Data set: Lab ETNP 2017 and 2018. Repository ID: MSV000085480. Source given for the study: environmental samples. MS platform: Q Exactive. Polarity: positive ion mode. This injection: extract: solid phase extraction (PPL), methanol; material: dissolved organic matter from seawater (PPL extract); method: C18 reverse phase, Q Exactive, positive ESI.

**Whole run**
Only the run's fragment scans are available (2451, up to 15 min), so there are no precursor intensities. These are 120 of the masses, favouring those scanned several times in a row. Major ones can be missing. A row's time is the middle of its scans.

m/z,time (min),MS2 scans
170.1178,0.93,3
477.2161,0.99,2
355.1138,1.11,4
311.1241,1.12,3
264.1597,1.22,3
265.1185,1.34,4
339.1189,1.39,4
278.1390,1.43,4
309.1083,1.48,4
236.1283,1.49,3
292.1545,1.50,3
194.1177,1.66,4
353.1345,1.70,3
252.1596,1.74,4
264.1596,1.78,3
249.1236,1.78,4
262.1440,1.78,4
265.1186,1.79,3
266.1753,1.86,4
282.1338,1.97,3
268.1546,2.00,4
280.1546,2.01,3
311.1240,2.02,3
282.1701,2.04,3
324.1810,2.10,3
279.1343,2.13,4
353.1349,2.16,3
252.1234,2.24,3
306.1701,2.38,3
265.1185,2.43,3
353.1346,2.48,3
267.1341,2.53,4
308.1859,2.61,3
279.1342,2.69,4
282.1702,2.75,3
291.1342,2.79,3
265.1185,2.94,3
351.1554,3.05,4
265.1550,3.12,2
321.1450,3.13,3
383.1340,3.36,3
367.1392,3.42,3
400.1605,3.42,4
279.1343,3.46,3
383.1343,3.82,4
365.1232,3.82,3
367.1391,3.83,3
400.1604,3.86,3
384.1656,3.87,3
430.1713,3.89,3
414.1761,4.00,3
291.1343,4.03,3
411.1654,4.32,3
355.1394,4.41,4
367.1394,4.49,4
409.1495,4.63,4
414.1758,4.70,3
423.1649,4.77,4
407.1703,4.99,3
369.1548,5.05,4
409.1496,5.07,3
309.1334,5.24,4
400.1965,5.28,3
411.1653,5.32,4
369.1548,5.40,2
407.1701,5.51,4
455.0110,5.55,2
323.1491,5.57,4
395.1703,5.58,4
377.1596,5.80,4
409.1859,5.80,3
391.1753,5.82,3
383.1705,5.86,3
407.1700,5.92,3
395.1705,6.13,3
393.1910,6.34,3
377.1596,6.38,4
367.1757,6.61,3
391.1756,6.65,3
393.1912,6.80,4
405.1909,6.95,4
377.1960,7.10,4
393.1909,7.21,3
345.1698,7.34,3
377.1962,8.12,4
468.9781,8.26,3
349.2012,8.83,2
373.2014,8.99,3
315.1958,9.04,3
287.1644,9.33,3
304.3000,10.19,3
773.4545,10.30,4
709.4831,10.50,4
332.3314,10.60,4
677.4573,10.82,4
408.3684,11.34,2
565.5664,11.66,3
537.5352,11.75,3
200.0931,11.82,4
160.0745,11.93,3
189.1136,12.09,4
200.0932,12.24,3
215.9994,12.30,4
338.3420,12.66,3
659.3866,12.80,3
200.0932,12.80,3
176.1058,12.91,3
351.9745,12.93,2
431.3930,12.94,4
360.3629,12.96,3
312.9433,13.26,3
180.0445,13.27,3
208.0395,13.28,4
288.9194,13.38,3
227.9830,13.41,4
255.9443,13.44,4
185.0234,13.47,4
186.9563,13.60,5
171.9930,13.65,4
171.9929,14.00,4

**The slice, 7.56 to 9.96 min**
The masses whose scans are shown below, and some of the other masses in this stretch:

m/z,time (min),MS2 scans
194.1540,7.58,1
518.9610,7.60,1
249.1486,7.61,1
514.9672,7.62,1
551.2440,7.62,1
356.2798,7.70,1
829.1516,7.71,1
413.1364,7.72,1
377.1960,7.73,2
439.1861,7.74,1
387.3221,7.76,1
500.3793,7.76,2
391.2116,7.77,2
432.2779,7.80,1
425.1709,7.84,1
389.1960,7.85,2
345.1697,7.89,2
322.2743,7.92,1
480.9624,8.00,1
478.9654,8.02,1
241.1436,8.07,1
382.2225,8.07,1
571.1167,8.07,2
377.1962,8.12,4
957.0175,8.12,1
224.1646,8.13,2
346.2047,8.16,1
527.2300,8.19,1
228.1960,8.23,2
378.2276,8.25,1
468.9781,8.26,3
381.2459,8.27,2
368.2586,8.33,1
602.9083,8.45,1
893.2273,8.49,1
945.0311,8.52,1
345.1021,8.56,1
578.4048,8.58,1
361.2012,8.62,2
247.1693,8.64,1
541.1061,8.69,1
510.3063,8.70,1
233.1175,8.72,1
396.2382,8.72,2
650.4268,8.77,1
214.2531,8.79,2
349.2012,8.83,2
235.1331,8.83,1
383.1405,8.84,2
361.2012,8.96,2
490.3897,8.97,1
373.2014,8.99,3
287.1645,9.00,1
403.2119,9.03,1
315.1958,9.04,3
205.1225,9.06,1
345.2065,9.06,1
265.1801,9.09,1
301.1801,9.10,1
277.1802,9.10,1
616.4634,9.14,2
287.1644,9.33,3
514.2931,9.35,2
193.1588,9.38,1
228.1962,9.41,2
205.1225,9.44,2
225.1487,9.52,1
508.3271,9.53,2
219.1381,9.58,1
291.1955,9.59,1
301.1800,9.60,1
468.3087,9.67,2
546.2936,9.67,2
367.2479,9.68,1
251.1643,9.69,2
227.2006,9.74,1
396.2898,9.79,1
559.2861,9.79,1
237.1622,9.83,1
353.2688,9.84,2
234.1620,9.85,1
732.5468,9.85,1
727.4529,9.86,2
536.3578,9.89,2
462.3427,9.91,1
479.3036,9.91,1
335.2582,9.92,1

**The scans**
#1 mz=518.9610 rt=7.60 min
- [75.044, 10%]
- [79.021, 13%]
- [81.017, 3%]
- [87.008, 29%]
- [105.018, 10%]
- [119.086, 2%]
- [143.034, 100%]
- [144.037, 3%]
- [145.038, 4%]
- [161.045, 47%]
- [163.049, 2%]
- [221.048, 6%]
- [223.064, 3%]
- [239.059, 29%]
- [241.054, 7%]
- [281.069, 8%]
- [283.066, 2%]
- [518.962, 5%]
Small ions: 161.045 C6H9O5+, 143.034 C6H7O4+, 105.018 C3H5O4+, 87.008 C3H3O3+, 75.044 C3H7O2+. Formula: undetermined. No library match.

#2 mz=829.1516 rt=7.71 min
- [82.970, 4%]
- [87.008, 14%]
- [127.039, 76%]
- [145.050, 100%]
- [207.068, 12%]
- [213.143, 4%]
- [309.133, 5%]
Small ions: 145.050 C6H9O4+, 127.039 C6H7O3+, 87.008 C3H3O3+. Formula: undetermined. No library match.

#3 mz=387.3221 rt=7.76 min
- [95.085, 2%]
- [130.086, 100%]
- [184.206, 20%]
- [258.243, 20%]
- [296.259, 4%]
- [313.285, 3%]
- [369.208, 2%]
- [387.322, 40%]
Best ion formula, uncertain: C21H43N2O4+. Confidence 0.81.
Peak formulas, by exact mass: 130.086 C6H12NO2+; 184.206 C12H26N+; 258.243 C15H32NO2+; 296.259 C18H34NO2+ (C3H9NO2 lost); 387.322 C21H43N2O4+ precursor

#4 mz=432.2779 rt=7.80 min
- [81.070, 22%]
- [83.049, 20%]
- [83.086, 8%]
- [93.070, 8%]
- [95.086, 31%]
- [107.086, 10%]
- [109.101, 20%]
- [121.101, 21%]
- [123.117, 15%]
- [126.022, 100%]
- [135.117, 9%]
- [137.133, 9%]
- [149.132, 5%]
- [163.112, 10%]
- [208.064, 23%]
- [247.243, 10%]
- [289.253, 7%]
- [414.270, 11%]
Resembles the [M+H]+ spectrum of FA 20:3 amide of taurine (m/z 414.2673); the precursor differs by +H2O. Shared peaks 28, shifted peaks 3. Ion formula C22H42NO5S+. The formula is firmer than the structure.
Peak formulas, by exact mass: 81.070 C6H9+; 93.070 C7H9+; 95.086 C7H11+; 107.086 C8H11+; 109.101 C8H13+; 121.101 C9H13+; 123.117 C9H15+; 126.022 C2H8NO3S+; 135.117 C10H15+; 137.133 C10H17+; 149.132 C11H17+; 163.112 C11H15O+; 208.064 C7H14NO4S+; 289.253 C20H33O+

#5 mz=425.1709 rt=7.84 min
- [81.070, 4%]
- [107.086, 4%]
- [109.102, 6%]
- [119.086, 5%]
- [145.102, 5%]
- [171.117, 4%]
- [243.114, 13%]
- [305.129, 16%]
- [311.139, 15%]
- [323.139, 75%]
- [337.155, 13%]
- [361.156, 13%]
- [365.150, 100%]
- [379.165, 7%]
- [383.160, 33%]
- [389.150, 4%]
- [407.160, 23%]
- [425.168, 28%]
Likely formula C23H24N2O6 ([M+H]+, ion C23H25N2O6+). Confidence 0.86.
Peak formulas, by exact mass: 81.070 C6H9+; 107.086 C8H11+; 109.102 C8H13+; 119.086 C9H11+; 171.117 C13H15+; 243.114 C14H15N2O2+; 305.129 C19H17N2O2+; 311.139 C18H19N2O3+; 323.139 C19H19N2O3+; 337.155 C20H21N2O3+ (C3H4O3 lost); 365.150 C21H21N2O4+ (C2H4O2 lost); 379.165 C22H23N2O4+ (CH2O2 lost); 383.160 C21H23N2O5+ (C2H2O lost); 389.150 C23H21N2O4+ (2 H2O lost); 407.160 C23H23N2O5+ (H2O lost); 425.168 C23H25N2O6+ precursor

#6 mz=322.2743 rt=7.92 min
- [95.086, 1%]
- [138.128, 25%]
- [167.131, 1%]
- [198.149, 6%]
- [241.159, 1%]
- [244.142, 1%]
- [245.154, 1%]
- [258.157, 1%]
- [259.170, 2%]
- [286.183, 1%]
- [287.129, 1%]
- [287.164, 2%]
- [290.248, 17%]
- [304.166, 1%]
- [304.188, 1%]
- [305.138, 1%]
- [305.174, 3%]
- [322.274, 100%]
The ion is C20H36NO2+. Confidence 1.00.
Peak formulas, by exact mass: 138.128 C9H16N+; 198.149 C11H20NO2+; 290.248 C19H32NO+ (CH4O lost); 322.274 C20H36NO2+ precursor
Chance of each structure for C20H35NO2 [M+H]+: CCC(OC)C(C)=CCC(C)C=C1CN2CCCC2C(C)(O)C1: 0.13; CCCCCCC1CC(=O)C2CCCCC23CCC(COC)N13: 0.08; CCCCCCC1CCC2CCCCC23CCC(C(=O)OC)N13: 0.04; other: 0.75

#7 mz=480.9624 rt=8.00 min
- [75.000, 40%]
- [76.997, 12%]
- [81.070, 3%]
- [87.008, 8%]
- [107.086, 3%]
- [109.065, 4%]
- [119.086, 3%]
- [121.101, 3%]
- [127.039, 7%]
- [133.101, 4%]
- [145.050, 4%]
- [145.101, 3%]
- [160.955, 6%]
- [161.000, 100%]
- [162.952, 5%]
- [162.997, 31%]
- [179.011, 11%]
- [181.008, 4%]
Small ions: 127.039 C6H7O3+, 87.008 C3H3O3+. Formula: undetermined. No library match.

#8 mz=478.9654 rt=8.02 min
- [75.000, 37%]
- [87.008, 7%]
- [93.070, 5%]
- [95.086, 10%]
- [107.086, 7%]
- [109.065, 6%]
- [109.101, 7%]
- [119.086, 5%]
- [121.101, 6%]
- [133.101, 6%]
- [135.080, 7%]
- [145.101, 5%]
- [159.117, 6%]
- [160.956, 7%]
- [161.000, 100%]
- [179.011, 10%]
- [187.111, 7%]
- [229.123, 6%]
Small ions: 159.117 C12H15+, 135.080 C9H11O+, 133.101 C10H13+, 121.101 C9H13+, 119.086 C9H11+, 109.101 C8H13+, 109.065 C7H9O+, 107.086 C8H11+, 95.086 C7H11+, 93.070 C7H9+, 87.008 C3H3O3+. Formula: undetermined. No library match.

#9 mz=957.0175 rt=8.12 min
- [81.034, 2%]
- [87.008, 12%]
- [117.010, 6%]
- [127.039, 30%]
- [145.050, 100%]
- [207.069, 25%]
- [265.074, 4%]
Small ions: 145.050 C6H9O4+, 127.039 C6H7O3+, 87.008 C3H3O3+. Formula: undetermined. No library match.

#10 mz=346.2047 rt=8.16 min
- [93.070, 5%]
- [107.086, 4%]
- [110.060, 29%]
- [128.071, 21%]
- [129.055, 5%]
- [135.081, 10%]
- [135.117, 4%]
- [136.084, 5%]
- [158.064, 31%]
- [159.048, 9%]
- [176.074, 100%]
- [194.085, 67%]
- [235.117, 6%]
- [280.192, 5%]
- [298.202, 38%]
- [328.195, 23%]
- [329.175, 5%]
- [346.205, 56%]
Best ion formula, uncertain: C17H32NO4S+. Confidence 0.87.
Peak formulas, by exact mass: 93.070 C7H9+; 110.060 C6H8NO+; 128.071 C6H10NO2+; 129.055 C6H9O3+; 135.081 C9H11O+; 135.117 C10H15+; 158.064 C7H12NOS+; 159.048 C7H11O2S+; 176.074 C7H14NO2S+; 194.085 C7H16NO3S+; 298.202 C16H28NO4+ (CH4S lost); 328.195 C17H30NO3S+ (H2O lost); 346.205 C17H32NO4S+ precursor

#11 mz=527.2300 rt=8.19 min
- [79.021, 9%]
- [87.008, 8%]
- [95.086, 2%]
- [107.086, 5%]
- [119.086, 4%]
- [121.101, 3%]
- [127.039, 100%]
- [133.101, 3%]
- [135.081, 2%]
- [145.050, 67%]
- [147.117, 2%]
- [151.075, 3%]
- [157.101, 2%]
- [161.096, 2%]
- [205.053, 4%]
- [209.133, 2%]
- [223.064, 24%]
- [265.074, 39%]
Small ions: 145.050 C6H9O4+, 127.039 C6H7O3+, 87.008 C3H3O3+. Formula candidates: C26H39O9S+ 0.20. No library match.

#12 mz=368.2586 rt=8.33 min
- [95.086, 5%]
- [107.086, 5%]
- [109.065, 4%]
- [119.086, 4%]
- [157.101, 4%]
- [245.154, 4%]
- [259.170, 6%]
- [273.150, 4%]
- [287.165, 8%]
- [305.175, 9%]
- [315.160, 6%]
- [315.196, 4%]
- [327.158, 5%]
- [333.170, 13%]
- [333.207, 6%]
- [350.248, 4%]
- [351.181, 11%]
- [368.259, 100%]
Precursor loses H2O to 350.248. Small ions: 157.101 C12H13+, 119.086 C9H11+, 109.065 C7H9O+, 107.086 C8H11+, 95.086 C7H11+. Formula: undetermined. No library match.

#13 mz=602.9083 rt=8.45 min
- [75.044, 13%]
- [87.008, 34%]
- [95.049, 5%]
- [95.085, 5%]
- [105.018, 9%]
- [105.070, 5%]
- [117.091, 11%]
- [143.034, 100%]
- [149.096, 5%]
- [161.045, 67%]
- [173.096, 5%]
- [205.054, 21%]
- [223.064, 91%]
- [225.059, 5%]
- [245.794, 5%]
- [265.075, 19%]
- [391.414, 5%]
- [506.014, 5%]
Small ions: 161.045 C6H9O5+, 143.034 C6H7O4+, 117.091 C6H13O2+, 105.018 C3H5O4+, 95.049 C6H7O+, 87.008 C3H3O3+, 75.044 C3H7O2+. Formula: undetermined. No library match.

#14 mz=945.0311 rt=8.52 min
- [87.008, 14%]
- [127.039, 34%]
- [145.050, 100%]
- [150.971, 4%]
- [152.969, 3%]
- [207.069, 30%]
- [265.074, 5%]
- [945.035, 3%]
Small ions: 145.050 C6H9O4+, 127.039 C6H7O3+, 87.008 C3H3O3+. Formula: undetermined. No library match.

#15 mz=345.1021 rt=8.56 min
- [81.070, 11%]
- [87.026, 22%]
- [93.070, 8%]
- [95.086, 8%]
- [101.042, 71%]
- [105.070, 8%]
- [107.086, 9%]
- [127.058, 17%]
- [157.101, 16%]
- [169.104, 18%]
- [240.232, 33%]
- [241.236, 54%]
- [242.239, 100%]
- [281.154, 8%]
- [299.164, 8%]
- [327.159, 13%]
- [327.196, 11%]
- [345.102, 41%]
Small ions: 157.101 C12H13+, 107.086 C8H11+, 105.070 C8H9+, 95.086 C7H11+, 93.070 C7H9+, 81.070 C6H9+. Formula: undetermined. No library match.

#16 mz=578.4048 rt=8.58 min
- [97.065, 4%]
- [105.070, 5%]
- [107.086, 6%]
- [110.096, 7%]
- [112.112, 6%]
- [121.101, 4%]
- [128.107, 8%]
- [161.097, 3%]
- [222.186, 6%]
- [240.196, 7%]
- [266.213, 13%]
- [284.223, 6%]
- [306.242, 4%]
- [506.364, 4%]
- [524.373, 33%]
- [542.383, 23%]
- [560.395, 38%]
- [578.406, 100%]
The ion is C33H56NO7+. Confidence 0.99.
Peak formulas, by exact mass: 97.065 C6H9O+; 105.070 C8H9+; 107.086 C8H11+; 110.096 C7H12N+; 112.112 C7H14N+; 121.101 C9H13+; 128.107 C7H14NO+; 161.097 C11H13O+; 222.186 C14H24NO+; 240.196 C14H26NO2+; 284.223 C16H30NO3+; 306.242 C19H32NO2+; 506.364 C33H48NO3+; 524.373 C33H50NO4+ (3 H2O lost); 542.383 C33H52NO5+ (2 H2O lost); 560.395 C33H54NO6+ (H2O lost); 578.406 C33H56NO7+ precursor

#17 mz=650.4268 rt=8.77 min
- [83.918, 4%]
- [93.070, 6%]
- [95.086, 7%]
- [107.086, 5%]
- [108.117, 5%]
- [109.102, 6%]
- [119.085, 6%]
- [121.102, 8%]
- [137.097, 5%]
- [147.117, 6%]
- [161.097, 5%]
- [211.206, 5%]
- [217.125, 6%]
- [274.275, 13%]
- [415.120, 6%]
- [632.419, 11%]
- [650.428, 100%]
Best ion formula, uncertain: C36H60NO9+. Confidence 0.76.
Peak formulas, by exact mass: 93.070 C7H9+; 95.086 C7H11+; 107.086 C8H11+; 109.102 C8H13+; 119.085 C9H11+; 121.102 C9H13+; 137.097 C9H13O+; 147.117 C11H15+; 161.097 C11H13O+; 211.206 C14H27O+; 274.275 C16H36NO2+; 650.428 C36H60NO9+ precursor
Chance of each structure: CC(C)C(C)C1(C)CCC2(C)C3CCC4C5(COCC4(C)C(OC4OC(CO)C(O)C(O)C4O)C(N)C5)C3=CCC2(C)C1C(=O)O as [M+H]+: 0.05; CC(=O)OC(C1CC(C)C2C(O1)C(O)C1(C)C3CCC4C(C)(C)C(OC(C=O)OCC=O)CCC45CC35CCC21C)C(C)(C)O as [M+NH4]+: 0.05; other: 0.90

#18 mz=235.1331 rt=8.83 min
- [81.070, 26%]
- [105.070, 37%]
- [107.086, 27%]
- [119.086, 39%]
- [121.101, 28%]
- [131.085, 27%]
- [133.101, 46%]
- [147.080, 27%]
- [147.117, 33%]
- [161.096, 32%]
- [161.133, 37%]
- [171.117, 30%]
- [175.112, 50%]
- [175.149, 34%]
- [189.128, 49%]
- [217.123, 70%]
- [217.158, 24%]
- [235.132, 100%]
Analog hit: parthenolide | C=C1C(=O)OC2C1CCC(C)=CCCC1(C)OC21 | [M+H]+ | delta -14.0157 | -CH2. 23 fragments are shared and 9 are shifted. So [M+H]+ of C14H18O3. The scaffold is a hypothesis.
Peak formulas, by exact mass: 81.070 C6H9+; 105.070 C8H9+; 107.086 C8H11+; 119.086 C9H11+; 121.101 C9H13+; 131.085 C10H11+; 133.101 C10H13+; 147.080 C10H11O+ (C4H8O2 lost); 147.117 C11H15+ (C3H4O3 lost); 161.096 C11H13O+ (C3H6O2 lost); 161.133 C12H17+ (C2H2O3 lost); 171.117 C13H15+ (CH2O2 + H2O lost); 175.112 C12H15O+ (C2H4O2 lost); 189.128 C13H17O+ (CH2O2 lost); 217.123 C14H17O2+ (H2O lost); 235.132 C14H19O3+ precursor

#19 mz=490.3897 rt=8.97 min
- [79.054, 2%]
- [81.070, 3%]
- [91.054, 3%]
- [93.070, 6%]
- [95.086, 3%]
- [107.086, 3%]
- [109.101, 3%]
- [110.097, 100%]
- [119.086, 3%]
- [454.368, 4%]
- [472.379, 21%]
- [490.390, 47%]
The ion is C30H52NO4+. Confidence 0.99.
Peak formulas, by exact mass: 93.070 C7H9+; 110.097 C7H12N+; 472.379 C30H50NO3+ (H2O lost); 490.390 C30H52NO4+ precursor

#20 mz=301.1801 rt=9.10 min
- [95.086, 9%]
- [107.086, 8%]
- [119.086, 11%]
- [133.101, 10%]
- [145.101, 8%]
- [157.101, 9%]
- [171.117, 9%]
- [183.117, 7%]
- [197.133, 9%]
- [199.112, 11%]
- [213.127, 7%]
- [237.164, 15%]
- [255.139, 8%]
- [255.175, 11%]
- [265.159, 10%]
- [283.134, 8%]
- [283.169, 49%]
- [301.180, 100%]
Level 3: related to the [M+H-2H2O]+ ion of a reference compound, C=C1C(=O)OC2C1CCC(C)C(CCC(=O)O)C2(C)O, with +C4H6 (+54.0470 Da). (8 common, 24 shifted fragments) Ion formula C19H25O3+. The scaffold is a hypothesis.
Peak formulas, by exact mass: 119.086 C9H11+; 133.101 C10H13+; 157.101 C12H13+; 171.117 C13H15+; 183.117 C14H15+; 197.133 C15H17+; 199.112 C14H15O+; 213.127 C15H17O+ (C4H8O2 lost); 237.164 C18H21+ (CH2O2 + H2O lost); 255.175 C18H23O+ (CH2O2 lost); 265.159 C19H21O+ (2 H2O lost); 283.169 C19H23O2+ (H2O lost); 301.180 C19H25O3+ precursor

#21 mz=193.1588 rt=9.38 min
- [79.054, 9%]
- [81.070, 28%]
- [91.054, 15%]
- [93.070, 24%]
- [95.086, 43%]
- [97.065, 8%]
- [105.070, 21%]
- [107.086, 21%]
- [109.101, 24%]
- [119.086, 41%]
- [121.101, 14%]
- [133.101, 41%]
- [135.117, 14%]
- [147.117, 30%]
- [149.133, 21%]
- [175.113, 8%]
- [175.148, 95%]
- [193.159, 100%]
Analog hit: b-Caryophyllene oxide | C=C1CCC2OC2(C)CCC2C1CC2(C)C | [M+H]+ | delta -28.0313 | -C2H4. (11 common, 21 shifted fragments) That gives C13H20O ([M+H]+). The formula is firmer than the structure.
Peak formulas, by exact mass: 79.054 C6H7+; 81.070 C6H9+; 91.054 C7H7+; 93.070 C7H9+; 95.086 C7H11+ (C6H10O lost); 97.065 C6H9O+ (C7H12 lost); 105.070 C8H9+ (C5H12O lost); 107.086 C8H11+ (C5H10O lost); 109.101 C8H13+ (C5H8O lost); 119.086 C9H11+ (C4H10O lost); 121.101 C9H13+ (C4H8O lost); 133.101 C10H13+ (C3H8O lost); 135.117 C10H15+ (C3H6O lost); 147.117 C11H15+ (C2H6O lost); 149.133 C11H17+ (C2H4O lost); 175.148 C13H19+ (H2O lost); 193.159 C13H21O+ precursor

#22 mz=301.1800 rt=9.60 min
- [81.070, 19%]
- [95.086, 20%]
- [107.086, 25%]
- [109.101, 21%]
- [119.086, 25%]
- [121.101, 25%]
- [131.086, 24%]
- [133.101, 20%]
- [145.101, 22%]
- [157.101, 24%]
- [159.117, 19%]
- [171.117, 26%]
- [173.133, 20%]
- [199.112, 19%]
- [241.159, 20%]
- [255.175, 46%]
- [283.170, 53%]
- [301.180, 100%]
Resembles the [M+H]+ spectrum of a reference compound (CC1=C2CCC(C)C3(COC(c4ccoc4)C3=O)C2CC(=O)C1, m/z 315.1591); the precursor differs by +H2 -O. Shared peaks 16, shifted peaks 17. That gives C19H24O3 ([M+H]+). The formula is firmer than the structure.
Peak formulas, by exact mass: 81.070 C6H9+; 95.086 C7H11+; 107.086 C8H11+; 109.101 C8H13+; 119.086 C9H11+; 121.101 C9H13+; 131.086 C10H11+; 133.101 C10H13+; 157.101 C12H13+; 159.117 C12H15+; 171.117 C13H15+; 173.133 C13H17+; 199.112 C14H15O+; 241.159 C17H21O+ (C2H4O2 lost); 255.175 C18H23O+ (CH2O2 lost); 283.170 C19H23O2+ (H2O lost); 301.180 C19H25O3+ precursor

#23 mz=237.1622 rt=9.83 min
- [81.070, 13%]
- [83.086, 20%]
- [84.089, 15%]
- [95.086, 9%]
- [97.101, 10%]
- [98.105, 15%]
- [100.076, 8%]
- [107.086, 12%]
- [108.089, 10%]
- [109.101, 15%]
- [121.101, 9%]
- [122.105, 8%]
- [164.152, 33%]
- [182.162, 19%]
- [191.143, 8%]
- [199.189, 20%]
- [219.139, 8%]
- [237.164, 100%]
Small ions: 121.101 C9H13+, 109.101 C8H13+, 107.086 C8H11+, 97.101 C7H13+, 95.086 C7H11+, 83.086 C6H11+, 81.070 C6H9+. Formula: undetermined. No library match.

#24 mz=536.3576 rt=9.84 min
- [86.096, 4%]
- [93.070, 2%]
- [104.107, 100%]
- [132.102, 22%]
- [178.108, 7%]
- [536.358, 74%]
Tentatively LDGCC 20:5, CCC=CCC=CCC=CCC=CCC=CCCCC(=O)OCC(O)COC(OCC[N+](C)(C)C)C(=O)[O-] or a related isomer (C30H49NO7, [M+H]+). This scan alone may not settle the call. Confidence 0.69.
Peak formulas, by exact mass: 104.107 C5H14NO+; 132.102 C6H14NO2+; 178.108 C7H16NO4+; 536.358 C30H50NO7+ precursor

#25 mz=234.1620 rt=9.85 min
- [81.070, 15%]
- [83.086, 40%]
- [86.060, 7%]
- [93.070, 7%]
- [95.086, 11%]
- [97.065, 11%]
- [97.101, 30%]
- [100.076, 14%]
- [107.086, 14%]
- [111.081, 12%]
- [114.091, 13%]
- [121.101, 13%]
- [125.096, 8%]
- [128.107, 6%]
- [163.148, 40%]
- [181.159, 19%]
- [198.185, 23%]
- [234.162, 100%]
Best ion formula, uncertain: C12H25ClNO+. Confidence 0.79.
Peak formulas, by exact mass: 81.070 C6H9+; 83.086 C6H11+; 86.060 C4H8NO+; 93.070 C7H9+; 95.086 C7H11+; 97.065 C6H9O+; 97.101 C7H13+; 100.076 C5H10NO+; 107.086 C8H11+; 111.081 C7H11O+; 114.091 C6H12NO+; 121.101 C9H13+; 125.096 C8H13O+; 128.107 C7H14NO+; 198.185 C12H24NO+ (HCl lost); 234.162 C12H25ClNO+ precursor

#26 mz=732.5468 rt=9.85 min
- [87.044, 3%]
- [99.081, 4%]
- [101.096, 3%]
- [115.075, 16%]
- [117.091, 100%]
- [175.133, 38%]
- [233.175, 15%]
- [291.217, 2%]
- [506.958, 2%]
[M+NH4]+ of C36H74O13, probably PPG (12), CC(O)COC(C)COC(C)COC(C)COC(C)COC(C)COC(C)COC(C)COC(C)COC(C)COC(C)COC(C)CO. Confidence 0.89.
Peak formulas, by exact mass: 99.081 C6H11O+; 115.075 C6H11O2+; 117.091 C6H13O2+; 175.133 C9H19O3+; 233.175 C12H25O4+
Chance of each structure for C36H74O13 [M+NH4]+: PPG (12), CC(O)COC(C)COC(C)COC(C)COC(C)COC(C)COC(C)COC(C)COC(C)COC(C)COC(C)COC(C)CO: 0.89; other: 0.11

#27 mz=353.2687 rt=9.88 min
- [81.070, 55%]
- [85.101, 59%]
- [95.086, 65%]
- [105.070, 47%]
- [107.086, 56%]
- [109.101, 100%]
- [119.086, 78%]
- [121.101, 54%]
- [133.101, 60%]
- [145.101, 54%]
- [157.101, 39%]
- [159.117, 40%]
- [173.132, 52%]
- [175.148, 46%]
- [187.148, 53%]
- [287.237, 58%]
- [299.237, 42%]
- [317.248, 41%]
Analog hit: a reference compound | CC1CCC2(CO)C(C(=O)O)=CCCC2C1(C)CCC(CO)CCO | [M+H]+ | delta -1.9793 | +CH2 -O. 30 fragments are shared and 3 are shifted. Formula C21H36O4, [M+H]+. The link is tentative.
Peak formulas, by exact mass: 81.070 C6H9+; 95.086 C7H11+; 105.070 C8H9+; 107.086 C8H11+; 109.101 C8H13+; 119.086 C9H11+; 121.101 C9H13+; 133.101 C10H13+; 157.101 C12H13+; 159.117 C12H15+; 173.132 C13H17+; 175.148 C13H19+; 187.148 C14H19+; 299.237 C21H31O+ (3 H2O lost); 317.248 C21H33O2+ (2 H2O lost)

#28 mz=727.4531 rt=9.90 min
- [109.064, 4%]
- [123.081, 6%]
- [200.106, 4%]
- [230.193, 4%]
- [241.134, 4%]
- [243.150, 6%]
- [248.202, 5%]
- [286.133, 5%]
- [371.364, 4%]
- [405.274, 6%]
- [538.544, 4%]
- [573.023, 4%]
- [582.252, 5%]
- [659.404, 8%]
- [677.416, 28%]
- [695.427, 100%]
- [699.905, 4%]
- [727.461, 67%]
Precursor loses CH4O to 695.427. Small ions: 123.081 C8H11O+. Formula: undetermined. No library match.

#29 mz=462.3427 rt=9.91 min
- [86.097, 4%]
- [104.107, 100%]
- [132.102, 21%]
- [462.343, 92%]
Tentatively LDGCC 14:0, CCCCCCCCCCCCCC(=O)OCC(O)COC(OCC[N+](C)(C)C)C(=O)[O-] or a related isomer (C24H47NO7, [M+H]+). Confidence 0.63.
Peak formulas, by exact mass: 104.107 C5H14NO+; 132.102 C6H14NO2+; 462.343 C24H48NO7+ precursor

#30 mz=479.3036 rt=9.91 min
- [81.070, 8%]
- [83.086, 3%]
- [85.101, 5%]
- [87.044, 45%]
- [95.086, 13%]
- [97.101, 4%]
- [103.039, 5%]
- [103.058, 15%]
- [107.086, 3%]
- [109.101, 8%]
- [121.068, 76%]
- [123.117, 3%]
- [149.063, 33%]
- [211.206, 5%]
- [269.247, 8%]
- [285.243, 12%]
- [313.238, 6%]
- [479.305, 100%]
Formula candidates: C24H47O7S+ 0.76. If right, neutral C24H46O7S, [M+H]+. If C24H47O7S+: fragments: 313.238 C18H33O4+, 285.243 C17H33O3+, 269.247 C17H33O2+, 211.206 C14H27O+, 149.063 C6H13O2S+, 121.068 C5H13OS+, 109.101 C8H13+, 103.058 C5H11S+, 103.039 C4H7O3+, 97.101 C7H13+, 95.086 C7H11+, 87.044 C4H7O2+, 85.101 C6H13+, 81.070 C6H9+. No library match.

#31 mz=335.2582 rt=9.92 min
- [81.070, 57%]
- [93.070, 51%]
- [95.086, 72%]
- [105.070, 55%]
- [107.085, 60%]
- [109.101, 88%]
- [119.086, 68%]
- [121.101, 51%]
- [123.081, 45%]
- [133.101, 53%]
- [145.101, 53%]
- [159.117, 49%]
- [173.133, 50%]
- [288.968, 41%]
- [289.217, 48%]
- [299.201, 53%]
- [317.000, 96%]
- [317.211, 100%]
The ion is C21H35O3+. Confidence 0.97.
Peak formulas, by exact mass: 81.070 C6H9+; 93.070 C7H9+; 95.086 C7H11+; 105.070 C8H9+; 107.085 C8H11+; 109.101 C8H13+; 119.086 C9H11+; 121.101 C9H13+; 123.081 C8H11O+; 133.101 C10H13+; 159.117 C12H15+; 173.133 C13H17+; 289.217 C19H29O2+ (C2H6O lost)

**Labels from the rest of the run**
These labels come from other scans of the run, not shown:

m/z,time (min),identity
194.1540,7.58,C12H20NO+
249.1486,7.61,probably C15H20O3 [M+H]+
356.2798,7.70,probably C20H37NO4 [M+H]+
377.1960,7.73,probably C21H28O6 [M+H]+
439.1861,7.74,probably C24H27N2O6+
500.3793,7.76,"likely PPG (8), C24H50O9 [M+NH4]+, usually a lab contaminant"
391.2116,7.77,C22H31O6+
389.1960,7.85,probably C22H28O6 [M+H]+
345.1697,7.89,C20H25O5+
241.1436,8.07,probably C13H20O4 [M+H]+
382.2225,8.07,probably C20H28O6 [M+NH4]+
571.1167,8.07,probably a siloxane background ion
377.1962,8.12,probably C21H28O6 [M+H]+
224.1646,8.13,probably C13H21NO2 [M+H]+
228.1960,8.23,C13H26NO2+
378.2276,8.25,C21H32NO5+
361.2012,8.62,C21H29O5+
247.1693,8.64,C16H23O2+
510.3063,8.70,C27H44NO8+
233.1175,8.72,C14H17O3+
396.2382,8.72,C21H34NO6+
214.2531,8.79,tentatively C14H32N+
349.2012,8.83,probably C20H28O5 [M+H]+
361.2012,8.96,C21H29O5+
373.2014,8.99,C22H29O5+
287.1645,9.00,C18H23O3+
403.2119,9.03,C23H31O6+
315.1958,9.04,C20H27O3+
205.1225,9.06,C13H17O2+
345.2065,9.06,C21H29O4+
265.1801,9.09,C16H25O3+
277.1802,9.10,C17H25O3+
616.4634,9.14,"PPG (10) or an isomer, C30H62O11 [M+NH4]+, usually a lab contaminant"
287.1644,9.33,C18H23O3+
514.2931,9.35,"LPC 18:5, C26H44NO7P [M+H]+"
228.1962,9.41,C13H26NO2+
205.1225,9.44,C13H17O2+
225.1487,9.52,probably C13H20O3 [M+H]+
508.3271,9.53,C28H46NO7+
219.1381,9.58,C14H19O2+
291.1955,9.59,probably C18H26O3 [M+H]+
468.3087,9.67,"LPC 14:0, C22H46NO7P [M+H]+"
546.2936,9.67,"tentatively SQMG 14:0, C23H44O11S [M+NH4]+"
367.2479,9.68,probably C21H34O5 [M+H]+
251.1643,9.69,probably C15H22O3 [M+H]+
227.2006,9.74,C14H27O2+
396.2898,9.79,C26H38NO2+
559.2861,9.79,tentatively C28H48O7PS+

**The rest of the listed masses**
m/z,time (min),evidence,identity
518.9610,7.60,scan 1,not assigned
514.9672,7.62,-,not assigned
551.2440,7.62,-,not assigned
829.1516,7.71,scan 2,not assigned
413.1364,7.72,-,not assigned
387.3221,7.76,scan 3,tentatively C21H43N2O4+
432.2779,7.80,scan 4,C22H42NO5S+
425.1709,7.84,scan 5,probably C23H24N2O6 [M+H]+
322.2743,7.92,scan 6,C20H36NO2+
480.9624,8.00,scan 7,not assigned
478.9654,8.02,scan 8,not assigned
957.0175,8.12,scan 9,not assigned
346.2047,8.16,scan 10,tentatively C17H32NO4S+
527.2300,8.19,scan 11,not assigned
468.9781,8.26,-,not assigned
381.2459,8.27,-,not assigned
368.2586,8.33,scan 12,not assigned
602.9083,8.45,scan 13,not assigned
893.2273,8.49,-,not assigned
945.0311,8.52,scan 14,not assigned
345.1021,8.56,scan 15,not assigned
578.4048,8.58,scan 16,C33H56NO7+
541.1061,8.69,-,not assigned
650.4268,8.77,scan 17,tentatively C36H60NO9+
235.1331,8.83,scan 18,probably C14H18O3 [M+H]+
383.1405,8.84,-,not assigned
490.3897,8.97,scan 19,C30H52NO4+
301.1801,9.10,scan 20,C19H25O3+
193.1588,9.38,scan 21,probably C13H20O [M+H]+
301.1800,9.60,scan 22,probably C19H24O3 [M+H]+
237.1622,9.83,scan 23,not assigned
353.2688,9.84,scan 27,probably C21H36O4 [M+H]+
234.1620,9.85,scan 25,tentatively C12H25ClNO+
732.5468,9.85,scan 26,"likely PPG (12), C36H74O13 [M+NH4]+, usually a lab contaminant"
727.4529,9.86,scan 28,not assigned
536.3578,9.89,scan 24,"tentatively LDGCC 20:5 or an isomer, C30H49NO7 [M+H]+"
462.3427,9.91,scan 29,"tentatively LDGCC 14:0 or an isomer, C24H47NO7 [M+H]+"
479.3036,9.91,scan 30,not assigned
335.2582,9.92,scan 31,C21H35O3+